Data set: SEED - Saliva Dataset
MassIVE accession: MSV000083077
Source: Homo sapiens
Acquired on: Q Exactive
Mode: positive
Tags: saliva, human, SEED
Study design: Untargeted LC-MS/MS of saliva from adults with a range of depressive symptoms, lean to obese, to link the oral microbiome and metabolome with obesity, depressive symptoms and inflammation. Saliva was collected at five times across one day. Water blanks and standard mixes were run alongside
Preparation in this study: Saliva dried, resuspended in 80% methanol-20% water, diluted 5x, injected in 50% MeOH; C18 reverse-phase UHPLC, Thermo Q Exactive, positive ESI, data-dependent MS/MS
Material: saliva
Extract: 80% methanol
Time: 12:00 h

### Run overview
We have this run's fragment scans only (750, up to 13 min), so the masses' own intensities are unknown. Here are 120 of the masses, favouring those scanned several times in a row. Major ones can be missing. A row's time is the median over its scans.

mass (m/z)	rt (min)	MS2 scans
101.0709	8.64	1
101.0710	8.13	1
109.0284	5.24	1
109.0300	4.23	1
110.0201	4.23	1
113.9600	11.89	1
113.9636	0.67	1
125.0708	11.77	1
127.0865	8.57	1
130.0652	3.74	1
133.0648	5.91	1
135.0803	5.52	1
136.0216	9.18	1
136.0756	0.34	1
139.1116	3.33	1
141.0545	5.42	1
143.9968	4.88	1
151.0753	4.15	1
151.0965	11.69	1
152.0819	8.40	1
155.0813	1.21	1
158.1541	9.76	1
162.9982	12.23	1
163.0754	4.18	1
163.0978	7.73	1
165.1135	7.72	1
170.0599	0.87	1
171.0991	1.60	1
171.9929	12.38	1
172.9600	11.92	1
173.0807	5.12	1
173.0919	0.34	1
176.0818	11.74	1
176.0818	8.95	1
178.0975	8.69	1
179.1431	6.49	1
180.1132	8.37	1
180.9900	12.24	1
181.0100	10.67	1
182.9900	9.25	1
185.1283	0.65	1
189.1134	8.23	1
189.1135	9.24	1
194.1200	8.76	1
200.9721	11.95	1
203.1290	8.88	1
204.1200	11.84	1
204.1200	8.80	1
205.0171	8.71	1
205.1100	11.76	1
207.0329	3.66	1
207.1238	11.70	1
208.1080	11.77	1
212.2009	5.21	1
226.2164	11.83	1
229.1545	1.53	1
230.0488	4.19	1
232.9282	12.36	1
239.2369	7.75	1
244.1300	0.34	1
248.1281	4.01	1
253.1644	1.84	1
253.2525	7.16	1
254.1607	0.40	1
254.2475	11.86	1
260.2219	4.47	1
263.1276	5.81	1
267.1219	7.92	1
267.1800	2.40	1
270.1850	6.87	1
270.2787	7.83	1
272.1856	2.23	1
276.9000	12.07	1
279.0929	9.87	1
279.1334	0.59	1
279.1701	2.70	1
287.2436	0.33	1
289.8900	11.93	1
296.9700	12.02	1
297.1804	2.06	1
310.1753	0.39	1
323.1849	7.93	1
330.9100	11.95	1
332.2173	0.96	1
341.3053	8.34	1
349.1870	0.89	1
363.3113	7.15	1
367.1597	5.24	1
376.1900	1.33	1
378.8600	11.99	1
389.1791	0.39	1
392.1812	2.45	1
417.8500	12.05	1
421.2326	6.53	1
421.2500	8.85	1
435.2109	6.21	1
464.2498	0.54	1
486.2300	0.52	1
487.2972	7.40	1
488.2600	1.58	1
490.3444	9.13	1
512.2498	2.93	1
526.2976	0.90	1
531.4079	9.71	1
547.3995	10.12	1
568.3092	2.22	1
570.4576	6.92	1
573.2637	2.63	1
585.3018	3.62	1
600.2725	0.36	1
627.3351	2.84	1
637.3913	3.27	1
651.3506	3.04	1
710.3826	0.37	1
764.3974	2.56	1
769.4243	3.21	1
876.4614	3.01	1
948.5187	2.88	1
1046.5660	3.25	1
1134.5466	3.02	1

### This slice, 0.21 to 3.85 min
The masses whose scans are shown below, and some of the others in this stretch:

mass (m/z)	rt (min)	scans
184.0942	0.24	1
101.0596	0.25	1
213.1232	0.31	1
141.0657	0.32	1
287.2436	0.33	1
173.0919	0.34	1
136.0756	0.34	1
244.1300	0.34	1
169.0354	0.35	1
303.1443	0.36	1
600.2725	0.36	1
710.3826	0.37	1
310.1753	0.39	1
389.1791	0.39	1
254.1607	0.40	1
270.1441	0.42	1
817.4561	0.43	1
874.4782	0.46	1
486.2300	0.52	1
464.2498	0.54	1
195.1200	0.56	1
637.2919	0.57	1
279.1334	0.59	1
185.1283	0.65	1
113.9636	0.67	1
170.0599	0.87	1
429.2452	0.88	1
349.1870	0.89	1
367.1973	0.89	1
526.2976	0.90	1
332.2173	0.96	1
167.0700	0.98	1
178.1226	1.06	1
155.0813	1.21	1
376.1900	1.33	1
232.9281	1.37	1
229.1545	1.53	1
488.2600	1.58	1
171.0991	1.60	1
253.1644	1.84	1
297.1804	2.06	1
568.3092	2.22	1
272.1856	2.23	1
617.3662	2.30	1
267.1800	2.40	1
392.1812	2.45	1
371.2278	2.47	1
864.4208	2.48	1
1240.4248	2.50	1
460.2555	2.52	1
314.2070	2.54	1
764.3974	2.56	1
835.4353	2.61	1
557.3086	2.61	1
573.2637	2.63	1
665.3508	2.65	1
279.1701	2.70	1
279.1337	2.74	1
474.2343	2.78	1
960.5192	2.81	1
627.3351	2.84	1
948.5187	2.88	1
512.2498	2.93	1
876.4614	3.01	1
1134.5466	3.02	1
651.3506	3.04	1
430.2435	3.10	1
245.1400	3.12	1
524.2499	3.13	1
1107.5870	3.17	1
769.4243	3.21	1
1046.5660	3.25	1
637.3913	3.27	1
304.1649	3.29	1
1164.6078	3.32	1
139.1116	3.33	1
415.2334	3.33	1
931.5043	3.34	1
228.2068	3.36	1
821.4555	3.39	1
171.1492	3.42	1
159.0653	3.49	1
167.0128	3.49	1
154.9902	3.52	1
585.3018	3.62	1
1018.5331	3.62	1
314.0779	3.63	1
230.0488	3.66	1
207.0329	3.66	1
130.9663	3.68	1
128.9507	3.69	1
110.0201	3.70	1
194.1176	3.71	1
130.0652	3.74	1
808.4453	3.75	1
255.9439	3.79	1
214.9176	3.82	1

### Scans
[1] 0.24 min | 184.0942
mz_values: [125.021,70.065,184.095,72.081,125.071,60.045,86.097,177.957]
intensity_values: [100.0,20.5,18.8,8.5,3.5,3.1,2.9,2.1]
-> The ion is C7H15NNaO3+. (p = 0.99).
Possible structures (probability):
  Carnitine, C[N+](C)(C)CC(O)CC(=O)O as [M+Na]+, p=0.27
  C[N+](C)(C)C(CO)CC(=O)[O-] as [M+Na]+ (in silico), p=0.03
  not listed, p=0.70
Annotated peaks:
  70.065 = C4H8N+
  72.081 = C4H10N+
  125.021 = C4H6NaO3+ (loss of C3H9N)
  184.095 = precursor

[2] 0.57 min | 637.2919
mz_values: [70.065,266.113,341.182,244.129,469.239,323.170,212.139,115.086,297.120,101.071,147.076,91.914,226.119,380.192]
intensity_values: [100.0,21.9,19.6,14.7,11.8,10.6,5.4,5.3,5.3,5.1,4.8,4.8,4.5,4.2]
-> Likely formula C27H40N8O10 ([M+H]+, ion C27H41N8O10+). (p = 0.96). Class: Polypeptides.
Possible structures for C27H40N8O10 [M+H]+ (probability):
  NC(=O)CCC(NC(=O)C(CCC(N)=O)NC(=O)C1CCCN1C(=O)C1CCCN1C(=O)CNC(=O)C1CCC(=O)N1)C(=O)O (in silico), p=0.16
  not listed, p=0.84
Annotated peaks:
  70.065 = C4H8N+
  101.071 = C4H9N2O+
  115.086 = C5H11N2O+
  147.076 = C5H11N2O3+
  212.139 = C10H18N3O2+
  226.119 = C10H16N3O3+
  244.129 = C10H18N3O4+
  266.113 = C12H16N3O4+

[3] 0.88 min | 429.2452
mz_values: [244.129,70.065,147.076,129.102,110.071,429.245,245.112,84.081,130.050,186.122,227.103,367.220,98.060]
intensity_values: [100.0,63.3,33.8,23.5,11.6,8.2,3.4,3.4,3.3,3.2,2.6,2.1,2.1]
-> Likely formula C18H32N6O6 ([M+H]+, ion C18H33N6O6+). (p = 1.00). Class: Polypeptides.
Possible structures for C18H32N6O6 [M+H]+ (probability):
  NCCCCC(NC(=O)CN)C(=O)N1CCCC1C(=O)NC(CCC(N)=O)C(=O)O (in silico), p=0.20
  not listed, p=0.80
Annotated peaks:
  70.065 = C4H8N+
  110.071 = C5H8N3+
  129.102 = C6H13N2O+
  147.076 = C5H11N2O3+
  244.129 = C10H18N3O4+
  429.245 = precursor

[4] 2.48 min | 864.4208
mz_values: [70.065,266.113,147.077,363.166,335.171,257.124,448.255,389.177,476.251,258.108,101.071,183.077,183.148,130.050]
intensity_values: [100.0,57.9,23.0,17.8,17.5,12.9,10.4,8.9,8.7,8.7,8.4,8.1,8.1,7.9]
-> Best ion formula, uncertain: C37H58N11O13+. (p = 0.60).
Annotated peaks:
  70.065 = C4H8N+
  101.071 = C4H9N2O+
  130.050 = C5H8NO3+
  147.077 = C5H11N2O3+
  183.077 = C8H11N2O3+
  183.148 = C10H19N2O+
  258.108 = C10H16N3O5+
  266.113 = C12H16N3O4+

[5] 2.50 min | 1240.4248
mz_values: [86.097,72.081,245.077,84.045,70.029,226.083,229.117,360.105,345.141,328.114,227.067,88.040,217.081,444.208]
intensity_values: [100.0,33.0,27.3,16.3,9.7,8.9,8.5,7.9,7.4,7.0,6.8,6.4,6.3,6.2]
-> Fragments with one fitting formula: 88.040 C3H6NO2+, 86.097 C5H12N+, 84.045 C4H6NO+, 72.081 C4H10N+, 70.029 C3H4NO+. Commonly read as 86.097 (leucine or isoleucine immonium), 84.045 (glutamate or glutamine fragment), though other structures fit.

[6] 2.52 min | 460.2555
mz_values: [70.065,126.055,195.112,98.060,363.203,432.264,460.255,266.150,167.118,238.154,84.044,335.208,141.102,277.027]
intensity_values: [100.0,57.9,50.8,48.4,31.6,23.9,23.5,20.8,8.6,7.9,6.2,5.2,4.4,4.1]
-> Likely formula C23H33N5O5 ([M+H]+, ion C23H34N5O5+). (p = 0.86).
Possible structures for C23H33N5O5 [M+H]+ (probability):
  Apstatin, CC(NC(=O)C1CCCN1C(=O)C1CCCN1C(=O)C(O)C(N)Cc1ccccc1)C(N)=O, p=0.44
  NC(=O)CCC(NC(=O)C1CCCN1C(=O)C1CCCN1)C(=O)NCCc1ccc(O)cc1 (in silico), p=0.03
  not listed, p=0.53
Annotated peaks:
  70.065 = C4H8N+
  84.044 = C4H6NO+
  98.060 = C5H8NO+
  126.055 = C6H8NO2+
  141.102 = C7H13N2O+
  167.118 = C9H15N2O+
  195.112 = C10H15N2O2+
  238.154 = C12H20N3O2+
  266.150 = C13H20N3O3+
  335.208 = C17H27N4O3+
  363.203 = C18H27N4O4+ (loss of C5H7NO)
  460.255 = precursor

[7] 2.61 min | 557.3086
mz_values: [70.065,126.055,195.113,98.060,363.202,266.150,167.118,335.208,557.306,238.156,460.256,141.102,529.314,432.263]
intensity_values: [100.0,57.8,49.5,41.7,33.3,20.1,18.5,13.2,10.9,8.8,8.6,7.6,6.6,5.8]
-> Likely formula C28H40N6O6 ([M+H]+, ion C28H41N6O6+). (p = 0.95).
Possible structures for C28H40N6O6 [M+H]+ (probability):
  CC1NC(=O)C2CCCN2C(=O)C2CCCN2C(=O)C2CCCN2C(=O)C2CCCN2C(=O)C2CCCN2C1=O (in silico), p=0.22
  not listed, p=0.78
Annotated peaks:
  70.065 = C4H8N+
  98.060 = C5H8NO+
  126.055 = C6H8NO2+
  141.102 = C7H13N2O+
  167.118 = C9H15N2O+
  195.113 = C10H15N2O2+
  238.156 = C12H20N3O2+
  266.150 = C13H20N3O3+
  335.208 = C17H27N4O3+
  363.202 = C18H27N4O4+
  460.256 = C23H34N5O5+ (loss of C5H7NO)
  529.314 = C27H41N6O5+ (loss of CO)
  557.306 = precursor

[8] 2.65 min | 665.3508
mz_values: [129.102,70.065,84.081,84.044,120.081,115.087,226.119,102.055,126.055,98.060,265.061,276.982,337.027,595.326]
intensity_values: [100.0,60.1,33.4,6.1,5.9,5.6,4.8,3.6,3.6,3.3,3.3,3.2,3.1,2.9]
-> Best ion formula, uncertain: C31H49N6O10+. This ion alone may not settle the call. (p = 0.56).
Annotated peaks:
  70.065 = C4H8N+
  84.044 = C4H6NO+
  84.081 = C5H10N+
  115.087 = C5H11N2O+
  120.081 = C8H10N+
  129.102 = C6H13N2O+
  226.119 = C10H16N3O3+

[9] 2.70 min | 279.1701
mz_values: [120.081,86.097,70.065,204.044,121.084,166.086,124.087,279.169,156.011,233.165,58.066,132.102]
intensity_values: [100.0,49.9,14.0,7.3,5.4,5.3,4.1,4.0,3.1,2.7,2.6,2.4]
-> H-Phe-Leu-OH, C15H22N2O3, [M+H]+, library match (level 2). SMILES c1ccc(CC(N)C(=O)NC(CC(C)C)C(=O)O)cc1 The isomer Phenylalanylisoleucine (CCC(C)C(NC(=O)C(N)Cc1ccccc1)C(=O)O) fits about as well. Class: Organic acids and derivatives > Carboxylic acids and derivatives.
Annotated peaks:
  70.065 = C4H8N+
  86.097 = C5H12N+
  120.081 = C8H10N+
  132.102 = C6H14NO2+
  233.165 = C14H21N2O+ (loss of CH2O2)
  279.169 = precursor

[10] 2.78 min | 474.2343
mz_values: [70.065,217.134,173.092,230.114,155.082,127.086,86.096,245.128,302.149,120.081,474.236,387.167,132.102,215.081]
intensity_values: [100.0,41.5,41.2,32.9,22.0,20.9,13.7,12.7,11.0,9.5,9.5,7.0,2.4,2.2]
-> Likely formula C23H31N5O6 ([M+H]+, ion C23H32N5O6+). (p = 1.00). Class: Polypeptides.
Possible structures for C23H31N5O6 [M+H]+ (probability):
  O=C(O)CNC(=O)C1CCCN1C(=O)CNC(=O)C(Cc1ccccc1)NC(=O)C1CCCN1 (in silico), p=0.15
  not listed, p=0.85
Annotated peaks:
  70.065 = C4H8N+
  86.096 = C5H12N+
  120.081 = C8H10N+
  127.086 = C6H11N2O+
  155.082 = C7H11N2O2+
  173.092 = C7H13N2O3+
  217.134 = C13H17N2O+
  230.114 = C9H16N3O4+
  245.128 = C14H17N2O2+
  302.149 = C16H20N3O3+
  387.167 = C19H23N4O5+ (loss of C4H9NO)
  474.236 = precursor

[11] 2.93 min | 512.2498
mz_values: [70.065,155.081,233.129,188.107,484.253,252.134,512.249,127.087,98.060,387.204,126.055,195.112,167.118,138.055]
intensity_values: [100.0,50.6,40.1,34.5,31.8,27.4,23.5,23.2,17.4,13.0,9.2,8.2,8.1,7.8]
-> Likely formula C26H33N5O6 ([M+H]+, ion C26H34N5O6+). (p = 0.99). Class: Carboxylic acids and derivatives.
Possible structures for C26H33N5O6 [M+H]+ (probability):
  O=C1NC(Cc2ccc(O)cc2)C(=O)N2CCCC2C(=O)N2CCCC2C(=O)NCC(=O)N2CCCC12 (in silico), p=0.09
  O=C1NCC(=O)N2CCCC2C(=O)N2CCCC2C(=O)NC(Cc2ccc(O)cc2)C(=O)N2CCCC12 (in silico), p=0.05
  O=C1CNC(=O)C2CCCN2C(=O)C2CCCN2C(=O)C2CCCN2C(=O)C(Cc2ccc(O)cc2)N1 (in silico), p=0.03
  not listed, p=0.83
Annotated peaks:
  70.065 = C4H8N+
  98.060 = C5H8NO+
  126.055 = C6H8NO2+
  127.087 = C6H11N2O+
  138.055 = C7H8NO2+
  155.081 = C7H11N2O2+
  167.118 = C9H15N2O+
  188.107 = C12H14NO+
  233.129 = C13H17N2O2+
  252.134 = C12H18N3O3+
  387.204 = C20H27N4O4+
  512.249 = precursor

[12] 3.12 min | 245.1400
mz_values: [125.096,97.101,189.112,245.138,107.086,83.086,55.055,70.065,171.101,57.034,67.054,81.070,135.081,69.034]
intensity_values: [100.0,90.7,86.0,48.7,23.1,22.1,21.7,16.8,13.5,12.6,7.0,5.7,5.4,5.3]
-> Fragments with one fitting formula: 125.096 C8H13O+, 107.086 C8H11+, 97.101 C7H13+, 83.086 C6H11+, 81.070 C6H9+, 70.065 C4H8N+, 69.034 C4H5O+, 67.054 C5H7+, 57.034 C3H5O+, 55.055 C4H7+. Commonly read as 70.065 (proline immonium), though other structures fit.

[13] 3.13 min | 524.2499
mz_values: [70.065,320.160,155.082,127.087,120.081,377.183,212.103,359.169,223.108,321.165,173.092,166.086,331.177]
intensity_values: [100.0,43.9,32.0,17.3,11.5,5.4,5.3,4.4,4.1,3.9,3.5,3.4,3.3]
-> Likely formula C27H33N5O6 ([M+H]+, ion C27H34N5O6+). (p = 0.97). Class: Polypeptides.
Possible structures for C27H33N5O6 [M+H]+ (probability):
  NCC(=O)NC(Cc1ccccc1)C(=O)N1CCCC1C(=O)NCC(=O)NC(Cc1ccccc1)C(=O)O (in silico), p=0.21
  not listed, p=0.79
Annotated peaks:
  70.065 = C4H8N+
  120.081 = C8H10N+
  127.087 = C6H11N2O+
  155.082 = C7H11N2O2+
  212.103 = C9H14N3O3+
  223.108 = C11H15N2O3+
  320.160 = C16H22N3O4+
  377.183 = C18H25N4O5+

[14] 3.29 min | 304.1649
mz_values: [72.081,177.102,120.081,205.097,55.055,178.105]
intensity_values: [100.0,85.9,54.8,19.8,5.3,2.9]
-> Formula C16H21N3O3 ([M+H]+), rings plus double bonds: 8. No structure assigned.
Annotated peaks:
  55.055 = C4H7+
  72.081 = C4H10N+
  120.081 = C8H10N+
  177.102 = C10H13N2O+
  205.097 = C11H13N2O2+ (loss of C5H9NO)

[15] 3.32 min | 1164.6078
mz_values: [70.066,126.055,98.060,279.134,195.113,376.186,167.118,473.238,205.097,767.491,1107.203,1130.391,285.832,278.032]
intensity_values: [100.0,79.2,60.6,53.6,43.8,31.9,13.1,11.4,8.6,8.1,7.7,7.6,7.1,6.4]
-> Fragments with one fitting formula: 126.055 C6H8NO2+, 98.060 C5H8NO+, 70.066 C4H8N+. Commonly read as 70.066 (proline immonium), though other structures fit.

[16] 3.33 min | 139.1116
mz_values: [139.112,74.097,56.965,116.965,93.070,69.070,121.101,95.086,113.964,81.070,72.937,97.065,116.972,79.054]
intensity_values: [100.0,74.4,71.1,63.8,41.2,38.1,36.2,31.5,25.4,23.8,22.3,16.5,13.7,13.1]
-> The ion is C9H15O+.

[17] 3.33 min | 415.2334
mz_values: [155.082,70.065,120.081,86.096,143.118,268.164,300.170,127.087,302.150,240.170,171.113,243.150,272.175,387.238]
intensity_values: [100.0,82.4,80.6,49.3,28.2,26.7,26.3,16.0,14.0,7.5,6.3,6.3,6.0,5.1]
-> Likely formula C22H30N4O4 ([M+H]+, ion C22H31N4O4+). (p = 0.99).
Annotated peaks:
  70.065 = C4H8N+
  86.096 = C5H12N+
  120.081 = C8H10N+
  127.087 = C6H11N2O+
  143.118 = C7H15N2O+
  155.082 = C7H11N2O2+
  171.113 = C8H15N2O2+
  240.170 = C12H22N3O2+
  243.150 = C15H19N2O+
  272.175 = C16H22N3O+
  300.170 = C17H22N3O2+
  302.150 = C16H20N3O3+
  387.238 = C21H31N4O3+ (loss of CO)

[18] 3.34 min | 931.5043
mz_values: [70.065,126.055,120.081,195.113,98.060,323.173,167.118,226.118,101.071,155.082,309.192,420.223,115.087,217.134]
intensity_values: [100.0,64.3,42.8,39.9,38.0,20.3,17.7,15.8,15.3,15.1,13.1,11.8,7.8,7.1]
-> Fragments with one fitting formula: 167.118 C9H15N2O+, 155.082 C7H11N2O2+, 126.055 C6H8NO2+, 120.081 C8H10N+, 115.087 C5H11N2O+, 101.071 C4H9N2O+, 98.060 C5H8NO+, 70.065 C4H8N+. Commonly read as 120.081 (phenylalanine immonium), 70.065 (proline immonium), though other structures fit.

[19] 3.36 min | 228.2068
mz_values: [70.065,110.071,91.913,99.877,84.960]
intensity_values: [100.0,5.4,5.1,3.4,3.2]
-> Likely formula C12H25N3O ([M+H]+, ion C12H26N3O+). This scan alone may not settle the call. (p = 0.78).
Annotated peaks:
  70.065 = C4H8N+
  110.071 = C5H8N3+

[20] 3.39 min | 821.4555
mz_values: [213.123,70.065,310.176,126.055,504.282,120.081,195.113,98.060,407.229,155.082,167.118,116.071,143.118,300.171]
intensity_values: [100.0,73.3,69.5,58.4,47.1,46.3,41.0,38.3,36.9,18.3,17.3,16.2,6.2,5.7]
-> Likely formula C42H60N8O9 ([M+H]+, ion C42H61N8O9+). (p = 0.83). Class: Polypeptides.
Annotated peaks:
  70.065 = C4H8N+
  98.060 = C5H8NO+
  116.071 = C5H10NO2+
  120.081 = C8H10N+
  126.055 = C6H8NO2+
  143.118 = C7H15N2O+
  155.082 = C7H11N2O2+
  167.118 = C9H15N2O+
  195.113 = C10H15N2O2+
  213.123 = C10H17N2O3+
  300.171 = C17H22N3O2+
  310.176 = C15H24N3O4+
  504.282 = C25H38N5O6+

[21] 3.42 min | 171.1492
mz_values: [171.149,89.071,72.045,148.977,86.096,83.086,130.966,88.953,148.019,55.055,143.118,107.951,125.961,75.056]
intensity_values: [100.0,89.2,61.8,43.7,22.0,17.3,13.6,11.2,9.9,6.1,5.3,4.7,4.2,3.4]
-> Tentatively 3-Cyclohexyl-1,1-dimethylurea, CN(C)C(=O)NC1CCCCC1 (C9H18N2O, [M+H]+). (p = 0.58).
Possible structures for C9H18N2O [M+H]+ (probability):
  3-Cyclohexyl-1,1-dimethylurea, CN(C)C(=O)NC1CCCCC1, p=0.58
  not listed, p=0.42
Annotated peaks:
  55.055 = C4H7+
  72.045 = C3H6NO+ (loss of C6H13N)
  83.086 = C6H11+ (loss of C3H8N2O)
  86.096 = C5H12N+ (loss of C4H7NO)
  89.071 = C3H9N2O+ (loss of C6H10)
  143.118 = C7H15N2O+ (loss of C2H4)
  171.149 = precursor

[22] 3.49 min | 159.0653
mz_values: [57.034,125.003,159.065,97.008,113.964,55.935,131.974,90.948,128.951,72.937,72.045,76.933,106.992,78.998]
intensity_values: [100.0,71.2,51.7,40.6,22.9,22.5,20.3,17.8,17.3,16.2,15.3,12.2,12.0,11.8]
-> Best ion formula, uncertain: C7H11O4+. This scan alone may not settle the call.

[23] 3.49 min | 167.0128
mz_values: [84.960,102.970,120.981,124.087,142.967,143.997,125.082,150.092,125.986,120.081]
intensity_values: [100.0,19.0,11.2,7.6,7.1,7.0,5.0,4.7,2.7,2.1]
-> Probably not a sample metabolite as such: calcium adduct ion, CaC5H7N2O2+. (p = 0.86)

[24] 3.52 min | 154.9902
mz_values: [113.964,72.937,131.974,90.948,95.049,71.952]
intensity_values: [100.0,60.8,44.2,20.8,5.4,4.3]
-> Likely inorganic or metal-containing ion. (p = 0.80)

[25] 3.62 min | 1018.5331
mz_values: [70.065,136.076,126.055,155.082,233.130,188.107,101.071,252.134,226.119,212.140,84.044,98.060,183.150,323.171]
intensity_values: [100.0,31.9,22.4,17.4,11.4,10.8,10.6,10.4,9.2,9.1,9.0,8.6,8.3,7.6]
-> Fragments with one fitting formula: 155.082 C7H11N2O2+, 136.076 C8H10NO+, 126.055 C6H8NO2+, 101.071 C4H9N2O+, 98.060 C5H8NO+, 84.044 C4H6NO+, 70.065 C4H8N+. Commonly read as 136.076 (tyrosine immonium), 70.065 (proline immonium), though other structures fit.

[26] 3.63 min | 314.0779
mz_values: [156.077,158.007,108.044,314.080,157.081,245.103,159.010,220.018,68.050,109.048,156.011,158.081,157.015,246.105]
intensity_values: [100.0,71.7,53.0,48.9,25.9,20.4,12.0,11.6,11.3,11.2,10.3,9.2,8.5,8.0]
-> Fragments with one fitting formula: 156.077 C6H10N3O2+, 108.044 C6H6NO+, 68.050 C4H6N+.

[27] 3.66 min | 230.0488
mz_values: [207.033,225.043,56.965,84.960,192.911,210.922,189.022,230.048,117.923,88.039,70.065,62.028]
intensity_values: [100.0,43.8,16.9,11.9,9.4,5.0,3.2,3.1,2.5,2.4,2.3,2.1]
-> Likely siloxane background ion. (p = 0.95)

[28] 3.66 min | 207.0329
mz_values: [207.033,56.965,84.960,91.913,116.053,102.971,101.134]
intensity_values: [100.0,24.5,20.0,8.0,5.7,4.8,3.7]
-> Likely inorganic or metal-containing ion. (p = 0.80)

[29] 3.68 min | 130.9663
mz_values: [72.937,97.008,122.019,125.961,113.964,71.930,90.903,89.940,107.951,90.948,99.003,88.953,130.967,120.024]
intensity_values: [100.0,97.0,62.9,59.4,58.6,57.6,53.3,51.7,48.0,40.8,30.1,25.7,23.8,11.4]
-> Probably not a sample metabolite as such: iron adduct ion, FeC2H5NO2+. (p = 0.97)

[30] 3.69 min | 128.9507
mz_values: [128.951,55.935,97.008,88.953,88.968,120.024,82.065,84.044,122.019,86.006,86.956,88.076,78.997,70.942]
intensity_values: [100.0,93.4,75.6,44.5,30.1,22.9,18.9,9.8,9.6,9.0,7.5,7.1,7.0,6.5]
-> Likely inorganic or metal-containing ion. (p = 0.80)

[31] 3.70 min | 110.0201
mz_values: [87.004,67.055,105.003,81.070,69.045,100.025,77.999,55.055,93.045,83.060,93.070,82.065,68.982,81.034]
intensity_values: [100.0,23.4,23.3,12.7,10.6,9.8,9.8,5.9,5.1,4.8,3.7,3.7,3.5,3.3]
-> Likely inorganic or metal-containing ion. This scan alone may not settle the call. (p = 0.89)

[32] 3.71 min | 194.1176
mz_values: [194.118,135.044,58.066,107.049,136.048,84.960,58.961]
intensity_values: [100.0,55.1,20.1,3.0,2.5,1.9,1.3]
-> Tentatively (4-carboxyphenyl)methyl-trimethylazanium, C[N+](C)(C)Cc1ccc(C(=O)O)cc1 (C11H16NO2, [M]+). (p = 0.58).
Possible structures for C11H16NO2 [M]+ (probability):
  (4-carboxyphenyl)methyl-trimethylazanium, C[N+](C)(C)Cc1ccc(C(=O)O)cc1, p=0.58
  (3-carboxyphenyl)methyl-trimethylazanium, C[N+](C)(C)Cc1cccc(C(=O)O)c1, p=0.06
  not listed, p=0.36
Annotated peaks:
  58.066 = C3H8N+
  107.049 = C7H7O+ (loss of C4H9NO)
  135.044 = C8H7O2+ (loss of C3H9N)
  194.118 = precursor

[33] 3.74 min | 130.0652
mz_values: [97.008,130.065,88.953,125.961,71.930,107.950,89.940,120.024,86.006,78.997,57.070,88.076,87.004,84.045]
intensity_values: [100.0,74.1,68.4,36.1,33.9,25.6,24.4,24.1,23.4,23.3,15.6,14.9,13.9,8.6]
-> Best ion formula, uncertain: C9H8N+. Much of the strong signal is not assigned to this ion.

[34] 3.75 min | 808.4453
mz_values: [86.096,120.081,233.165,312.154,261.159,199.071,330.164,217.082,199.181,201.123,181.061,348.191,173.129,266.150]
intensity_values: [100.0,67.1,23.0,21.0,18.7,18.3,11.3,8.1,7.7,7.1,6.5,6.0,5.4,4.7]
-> Likely formula C38H61N7O12 ([M+H]+, ion C38H62N7O12+). (p = 0.88).
Annotated peaks:
  86.096 = C5H12N+
  120.081 = C8H10N+
  173.129 = C8H17N2O2+
  181.061 = C8H9N2O3+
  199.071 = C8H11N2O4+
  199.181 = C11H23N2O+
  201.123 = C9H17N2O3+
  217.082 = C8H13N2O5+
  233.165 = C14H21N2O+
  261.159 = C15H21N2O2+
  266.150 = C13H20N3O3+

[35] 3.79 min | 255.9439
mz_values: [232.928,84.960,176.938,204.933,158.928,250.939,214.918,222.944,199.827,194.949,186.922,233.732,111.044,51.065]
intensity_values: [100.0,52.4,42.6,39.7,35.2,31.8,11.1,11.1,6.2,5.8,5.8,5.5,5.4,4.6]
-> Likely inorganic or metal-containing ion. (p = 0.80)

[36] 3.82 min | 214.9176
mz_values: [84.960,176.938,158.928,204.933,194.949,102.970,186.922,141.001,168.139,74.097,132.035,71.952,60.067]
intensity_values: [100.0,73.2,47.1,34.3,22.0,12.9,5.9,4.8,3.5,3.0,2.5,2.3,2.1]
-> Likely inorganic or metal-containing ion. (p = 0.80)

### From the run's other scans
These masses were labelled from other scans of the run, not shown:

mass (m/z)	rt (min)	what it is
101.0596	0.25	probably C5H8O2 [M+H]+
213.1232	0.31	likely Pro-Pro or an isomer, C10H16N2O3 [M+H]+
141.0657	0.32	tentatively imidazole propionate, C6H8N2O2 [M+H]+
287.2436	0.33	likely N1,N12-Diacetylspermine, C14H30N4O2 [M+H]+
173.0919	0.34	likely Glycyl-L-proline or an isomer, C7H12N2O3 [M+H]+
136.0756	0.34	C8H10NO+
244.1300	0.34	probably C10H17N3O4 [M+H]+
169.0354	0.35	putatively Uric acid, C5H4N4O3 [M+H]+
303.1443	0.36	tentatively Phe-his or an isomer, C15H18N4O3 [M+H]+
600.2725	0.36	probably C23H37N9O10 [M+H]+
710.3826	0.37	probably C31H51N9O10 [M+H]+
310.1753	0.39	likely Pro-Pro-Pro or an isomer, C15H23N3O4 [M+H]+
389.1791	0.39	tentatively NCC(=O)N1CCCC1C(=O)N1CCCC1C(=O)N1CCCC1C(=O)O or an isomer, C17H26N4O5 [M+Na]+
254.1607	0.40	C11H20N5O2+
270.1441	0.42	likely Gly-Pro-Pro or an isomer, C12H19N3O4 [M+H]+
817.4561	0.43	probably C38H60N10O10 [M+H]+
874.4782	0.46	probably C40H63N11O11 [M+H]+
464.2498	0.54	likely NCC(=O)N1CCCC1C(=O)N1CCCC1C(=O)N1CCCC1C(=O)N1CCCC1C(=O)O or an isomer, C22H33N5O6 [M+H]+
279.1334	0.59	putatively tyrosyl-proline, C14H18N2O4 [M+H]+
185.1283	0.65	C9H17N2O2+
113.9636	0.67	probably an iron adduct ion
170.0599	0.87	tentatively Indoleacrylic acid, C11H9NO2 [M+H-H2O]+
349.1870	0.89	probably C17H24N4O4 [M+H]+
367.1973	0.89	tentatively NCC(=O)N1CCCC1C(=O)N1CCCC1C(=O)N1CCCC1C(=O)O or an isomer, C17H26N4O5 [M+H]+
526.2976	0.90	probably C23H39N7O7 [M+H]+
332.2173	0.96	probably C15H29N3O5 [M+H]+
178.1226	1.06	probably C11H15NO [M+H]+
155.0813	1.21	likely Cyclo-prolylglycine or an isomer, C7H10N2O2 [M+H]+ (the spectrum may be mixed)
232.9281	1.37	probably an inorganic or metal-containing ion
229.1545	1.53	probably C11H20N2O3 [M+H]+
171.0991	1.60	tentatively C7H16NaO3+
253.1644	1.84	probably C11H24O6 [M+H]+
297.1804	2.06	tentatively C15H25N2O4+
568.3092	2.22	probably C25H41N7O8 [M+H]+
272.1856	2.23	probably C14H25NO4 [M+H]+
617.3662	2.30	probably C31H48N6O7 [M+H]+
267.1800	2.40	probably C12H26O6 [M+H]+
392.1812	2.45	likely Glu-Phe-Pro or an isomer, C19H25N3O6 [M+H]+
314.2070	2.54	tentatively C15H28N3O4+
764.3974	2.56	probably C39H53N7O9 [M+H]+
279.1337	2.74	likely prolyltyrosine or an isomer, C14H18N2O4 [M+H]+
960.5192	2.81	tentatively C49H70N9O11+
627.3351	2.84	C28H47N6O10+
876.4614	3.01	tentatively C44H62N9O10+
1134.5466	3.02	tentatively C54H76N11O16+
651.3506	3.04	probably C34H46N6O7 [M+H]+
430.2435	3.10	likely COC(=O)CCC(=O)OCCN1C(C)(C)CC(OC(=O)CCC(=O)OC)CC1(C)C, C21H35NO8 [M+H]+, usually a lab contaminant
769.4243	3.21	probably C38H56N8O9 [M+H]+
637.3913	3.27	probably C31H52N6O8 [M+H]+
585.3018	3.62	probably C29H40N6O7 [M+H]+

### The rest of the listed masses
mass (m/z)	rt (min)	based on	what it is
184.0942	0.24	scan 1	C7H15NNaO3+
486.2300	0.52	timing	probably [M+Na]+ of the molecule that gives 464.2498 (C22H33N5O6)
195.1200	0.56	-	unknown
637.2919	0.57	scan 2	probably C27H40N8O10 [M+H]+
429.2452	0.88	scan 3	probably C18H32N6O6 [M+H]+
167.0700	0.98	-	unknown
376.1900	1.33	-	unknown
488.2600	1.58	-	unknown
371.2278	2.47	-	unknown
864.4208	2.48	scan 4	tentatively C37H58N11O13+
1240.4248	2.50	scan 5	unknown
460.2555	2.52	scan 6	probably C23H33N5O5 [M+H]+
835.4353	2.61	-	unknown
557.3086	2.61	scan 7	probably C28H40N6O6 [M+H]+
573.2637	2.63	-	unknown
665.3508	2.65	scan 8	tentatively C31H49N6O10+
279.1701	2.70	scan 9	putatively H-Phe-Leu-OH or an isomer, C15H22N2O3 [M+H]+
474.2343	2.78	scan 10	probably C23H31N5O6 [M+H]+
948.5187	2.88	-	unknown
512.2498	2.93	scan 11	probably C26H33N5O6 [M+H]+
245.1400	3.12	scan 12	unknown
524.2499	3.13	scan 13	probably C27H33N5O6 [M+H]+
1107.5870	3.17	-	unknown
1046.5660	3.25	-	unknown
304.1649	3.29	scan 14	probably C16H21N3O3 [M+H]+
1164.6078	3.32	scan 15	unknown
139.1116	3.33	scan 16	probably C9H15O+
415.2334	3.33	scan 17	probably C22H30N4O4 [M+H]+
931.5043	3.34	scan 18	unknown
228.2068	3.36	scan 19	probably C12H25N3O [M+H]+
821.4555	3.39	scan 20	probably C42H60N8O9 [M+H]+
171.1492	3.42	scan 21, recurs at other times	tentatively 3-Cyclohexyl-1,1-dimethylurea, C9H18N2O [M+H]+ (perhaps background, or a peak's tail)
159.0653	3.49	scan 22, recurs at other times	tentatively C7H11O4+ (perhaps background, or a peak's tail)
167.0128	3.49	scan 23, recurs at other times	probably a calcium adduct ion (perhaps background, or a peak's tail)
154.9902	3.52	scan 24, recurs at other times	probably an inorganic or metal-containing ion (perhaps background, or a peak's tail)
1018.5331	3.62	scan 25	unknown
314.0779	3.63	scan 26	unknown
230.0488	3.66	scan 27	probably a siloxane background ion
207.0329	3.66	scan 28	probably an inorganic or metal-containing ion
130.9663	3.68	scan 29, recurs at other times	probably an iron adduct ion (perhaps background, or a peak's tail)
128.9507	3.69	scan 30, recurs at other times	probably an inorganic or metal-containing ion (perhaps background, or a peak's tail)
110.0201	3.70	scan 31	probably an inorganic or metal-containing ion
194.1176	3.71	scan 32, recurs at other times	tentatively (4-carboxyphenyl)methyl-trimethylazanium, C11H16NO2 [M]+, usually a lab contaminant (perhaps background, or a peak's tail)
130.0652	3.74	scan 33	tentatively C9H8N+ (the spectrum may be mixed)
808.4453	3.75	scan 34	probably C38H61N7O12 [M+H]+
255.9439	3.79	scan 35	probably an inorganic or metal-containing ion
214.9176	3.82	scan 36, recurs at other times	probably an inorganic or metal-containing ion (perhaps background, or a peak's tail)

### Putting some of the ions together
- At 0.54 min, 2 masses probably come from one molecule, likely NCC(=O)N1CCCC1C(=O)N1CCCC1C(=O)N1CCCC1C(=O)N1CCCC1C(=O)O or an isomer (C22H33N5O6): 464.2498 [M+H]+ and 486.2300 [M+Na]+.